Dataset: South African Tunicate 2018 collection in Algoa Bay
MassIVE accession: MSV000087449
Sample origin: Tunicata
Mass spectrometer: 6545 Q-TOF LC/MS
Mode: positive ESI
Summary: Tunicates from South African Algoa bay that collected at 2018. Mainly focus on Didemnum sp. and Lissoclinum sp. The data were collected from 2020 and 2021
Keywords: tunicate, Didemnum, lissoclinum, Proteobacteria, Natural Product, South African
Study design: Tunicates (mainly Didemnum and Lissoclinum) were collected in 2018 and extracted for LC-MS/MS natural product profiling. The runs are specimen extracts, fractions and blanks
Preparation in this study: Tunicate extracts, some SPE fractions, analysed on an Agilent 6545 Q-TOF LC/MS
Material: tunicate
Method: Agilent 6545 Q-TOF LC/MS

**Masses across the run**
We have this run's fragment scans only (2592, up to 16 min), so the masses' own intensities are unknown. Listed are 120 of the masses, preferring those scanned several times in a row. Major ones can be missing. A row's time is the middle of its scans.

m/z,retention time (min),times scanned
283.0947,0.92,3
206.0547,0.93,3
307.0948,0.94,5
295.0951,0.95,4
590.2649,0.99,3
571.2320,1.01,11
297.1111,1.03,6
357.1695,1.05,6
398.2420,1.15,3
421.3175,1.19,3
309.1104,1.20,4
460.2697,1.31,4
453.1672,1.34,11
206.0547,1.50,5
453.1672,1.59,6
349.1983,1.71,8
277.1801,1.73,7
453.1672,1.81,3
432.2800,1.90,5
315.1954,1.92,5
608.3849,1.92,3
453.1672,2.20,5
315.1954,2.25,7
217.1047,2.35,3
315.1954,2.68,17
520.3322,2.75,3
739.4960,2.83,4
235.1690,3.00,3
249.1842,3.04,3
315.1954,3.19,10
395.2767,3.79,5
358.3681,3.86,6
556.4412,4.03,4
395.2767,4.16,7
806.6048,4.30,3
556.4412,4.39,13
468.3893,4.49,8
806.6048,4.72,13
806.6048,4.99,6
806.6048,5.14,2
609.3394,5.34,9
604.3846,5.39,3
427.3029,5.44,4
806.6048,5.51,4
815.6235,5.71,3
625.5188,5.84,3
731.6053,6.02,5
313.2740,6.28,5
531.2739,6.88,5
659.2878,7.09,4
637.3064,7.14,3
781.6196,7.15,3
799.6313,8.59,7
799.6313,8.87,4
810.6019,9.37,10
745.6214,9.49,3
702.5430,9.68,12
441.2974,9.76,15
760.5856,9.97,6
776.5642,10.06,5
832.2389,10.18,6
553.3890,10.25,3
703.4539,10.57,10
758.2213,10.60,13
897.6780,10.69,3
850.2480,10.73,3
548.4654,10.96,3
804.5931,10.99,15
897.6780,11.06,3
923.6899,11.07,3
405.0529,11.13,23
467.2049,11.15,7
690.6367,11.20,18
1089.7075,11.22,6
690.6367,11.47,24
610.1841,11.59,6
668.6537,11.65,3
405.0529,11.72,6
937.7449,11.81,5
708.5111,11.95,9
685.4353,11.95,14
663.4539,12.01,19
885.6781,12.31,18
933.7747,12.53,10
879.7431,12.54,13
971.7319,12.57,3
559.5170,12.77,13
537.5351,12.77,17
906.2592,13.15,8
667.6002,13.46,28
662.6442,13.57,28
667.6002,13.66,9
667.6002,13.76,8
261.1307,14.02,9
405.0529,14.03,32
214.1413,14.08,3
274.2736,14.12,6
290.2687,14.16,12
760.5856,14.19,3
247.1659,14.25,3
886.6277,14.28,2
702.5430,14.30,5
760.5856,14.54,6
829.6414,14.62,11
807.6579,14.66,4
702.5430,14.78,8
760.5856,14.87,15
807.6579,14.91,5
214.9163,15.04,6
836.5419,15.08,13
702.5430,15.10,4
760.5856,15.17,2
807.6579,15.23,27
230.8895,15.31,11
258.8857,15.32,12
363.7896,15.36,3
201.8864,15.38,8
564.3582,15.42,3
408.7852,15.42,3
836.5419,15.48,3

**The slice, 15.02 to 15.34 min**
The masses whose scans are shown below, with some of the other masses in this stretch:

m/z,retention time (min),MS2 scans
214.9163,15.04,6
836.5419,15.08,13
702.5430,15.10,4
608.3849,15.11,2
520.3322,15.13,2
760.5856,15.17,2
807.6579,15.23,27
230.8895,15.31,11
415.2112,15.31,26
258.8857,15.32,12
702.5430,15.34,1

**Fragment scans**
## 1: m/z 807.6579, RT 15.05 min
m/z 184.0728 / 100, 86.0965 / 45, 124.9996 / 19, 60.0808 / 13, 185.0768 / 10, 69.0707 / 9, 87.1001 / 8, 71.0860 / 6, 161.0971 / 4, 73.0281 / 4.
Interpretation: Ion formula C44H92N2O8P+; adduct and structure open.
Annotated peaks: 60.0808 = C3H10N+ | 69.0707 = C5H9+ | 71.0860 = C5H11+ | 86.0965 = C5H12N+ | 124.9996 = C2H6O4P+ | 184.0728 = C5H15NO4P+

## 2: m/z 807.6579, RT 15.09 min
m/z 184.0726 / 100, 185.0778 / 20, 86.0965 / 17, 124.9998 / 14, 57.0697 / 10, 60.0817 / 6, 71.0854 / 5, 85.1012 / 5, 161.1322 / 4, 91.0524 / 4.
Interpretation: Ion formula C44H92N2O8P+; adduct and structure open. Class: Glycerophospholipids.
Annotated peaks: 57.0697 = C4H9+ | 60.0817 = C3H10N+ | 71.0854 = C5H11+ | 85.1012 = C6H13+ | 86.0965 = C5H12N+ | 124.9998 = C2H6O4P+ | 161.1322 = C12H17+ | 184.0726 = C5H15NO4P+

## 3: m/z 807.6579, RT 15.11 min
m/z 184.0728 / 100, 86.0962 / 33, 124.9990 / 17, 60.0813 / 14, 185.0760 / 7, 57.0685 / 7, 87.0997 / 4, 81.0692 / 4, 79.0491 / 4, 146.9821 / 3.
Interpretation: Ion formula C44H92N2O8P+; adduct and structure open. Class: Glycerophospholipids.
Annotated peaks: 60.0813 = C3H10N+ | 86.0962 = C5H12N+ | 184.0728 = C5H15NO4P+

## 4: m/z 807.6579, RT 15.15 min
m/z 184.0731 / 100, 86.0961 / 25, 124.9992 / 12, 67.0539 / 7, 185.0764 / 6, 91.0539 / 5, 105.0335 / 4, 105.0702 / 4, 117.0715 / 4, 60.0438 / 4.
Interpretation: Ion formula C44H92N2O8P+; adduct and structure open.
Annotated peaks: 67.0539 = C5H7+ | 86.0961 = C5H12N+ | 91.0539 = C7H7+ | 105.0335 = C7H5O+ | 105.0702 = C8H9+ | 124.9992 = C2H6O4P+ | 184.0731 = C5H15NO4P+

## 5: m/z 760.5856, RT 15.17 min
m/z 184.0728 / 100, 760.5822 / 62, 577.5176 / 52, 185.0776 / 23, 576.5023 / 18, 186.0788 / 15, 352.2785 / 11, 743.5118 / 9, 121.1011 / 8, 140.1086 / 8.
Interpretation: PC 34:1, C42H82NO8P, [M+H]+; phosphatidylcholine by its class-specific fragments.
Annotated peaks: 121.1011 = C9H13+ | 184.0728 = C5H15NO4P+ | 577.5176 = C37H69O4+ | 760.5822 = C42H83NO8P+ precursor

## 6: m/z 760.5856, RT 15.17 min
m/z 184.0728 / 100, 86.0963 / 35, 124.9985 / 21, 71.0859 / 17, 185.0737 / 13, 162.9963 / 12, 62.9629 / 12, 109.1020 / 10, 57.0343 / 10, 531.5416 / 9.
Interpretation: PC 34:1, C42H82NO8P, [M+H]+; phosphatidylcholine by its class-specific fragments.
Annotated peaks: 57.0343 = C3H5O+ | 71.0859 = C5H11+ | 86.0963 = C5H12N+ | 109.1020 = C8H13+ | 184.0728 = C5H15NO4P+

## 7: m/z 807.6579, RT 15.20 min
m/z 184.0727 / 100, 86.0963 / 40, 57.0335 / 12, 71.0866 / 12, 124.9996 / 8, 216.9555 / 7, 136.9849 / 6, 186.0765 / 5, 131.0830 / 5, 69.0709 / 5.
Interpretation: Ion formula C44H92N2O8P+; adduct and structure open.
Annotated peaks: 57.0335 = C3H5O+ | 86.0963 = C5H12N+ | 124.9996 = C2H6O4P+ | 184.0727 = C5H15NO4P+

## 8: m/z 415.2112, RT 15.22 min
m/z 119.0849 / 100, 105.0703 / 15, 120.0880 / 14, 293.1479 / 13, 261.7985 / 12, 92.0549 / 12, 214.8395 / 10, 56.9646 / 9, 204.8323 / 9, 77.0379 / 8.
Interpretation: Ion formula C24H31O6+; adduct and structure open.
Annotated peaks: 77.0379 = C6H5+ | 105.0703 = C8H9+ | 119.0849 = C9H11+

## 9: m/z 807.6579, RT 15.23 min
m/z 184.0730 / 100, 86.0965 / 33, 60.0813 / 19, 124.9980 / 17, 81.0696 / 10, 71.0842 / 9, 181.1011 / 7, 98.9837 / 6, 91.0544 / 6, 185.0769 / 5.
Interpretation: Ion formula C44H92N2O8P+; adduct and structure open.
Annotated peaks: 60.0813 = C3H10N+ | 81.0696 = C6H9+ | 86.0965 = C5H12N+ | 91.0544 = C7H7+ | 98.9837 = H4O4P+ | 124.9980 = C4HN2O3+ | 181.1011 = C14H13+ | 184.0730 = C5H15NO4P+

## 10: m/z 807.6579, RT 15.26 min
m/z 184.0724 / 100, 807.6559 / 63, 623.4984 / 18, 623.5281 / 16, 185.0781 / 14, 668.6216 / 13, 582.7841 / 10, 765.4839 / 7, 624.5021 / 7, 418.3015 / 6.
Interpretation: Ion formula C44H92N2O8P+; adduct and structure open. Class: Glycerophospholipids.
Annotated peaks: 184.0724 = C5H15NO4P+ | 623.4984 = C34H72O7P+ | 807.6559 = C44H92N2O8P+ precursor

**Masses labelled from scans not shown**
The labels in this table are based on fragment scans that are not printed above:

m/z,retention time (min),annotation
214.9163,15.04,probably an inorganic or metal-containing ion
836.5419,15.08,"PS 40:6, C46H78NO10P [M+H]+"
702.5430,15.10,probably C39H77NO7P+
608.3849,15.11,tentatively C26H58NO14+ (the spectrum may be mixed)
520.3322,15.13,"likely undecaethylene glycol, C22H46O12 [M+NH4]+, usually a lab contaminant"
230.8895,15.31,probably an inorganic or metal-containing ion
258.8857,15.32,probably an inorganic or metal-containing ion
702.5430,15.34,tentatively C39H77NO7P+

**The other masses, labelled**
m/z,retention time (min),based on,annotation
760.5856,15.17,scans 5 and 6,"PC 34:1, C42H82NO8P [M+H]+"
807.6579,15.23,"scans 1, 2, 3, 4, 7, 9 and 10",C44H92N2O8P+
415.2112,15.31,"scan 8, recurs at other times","C24H31O6+ (perhaps background, or a peak's tail)"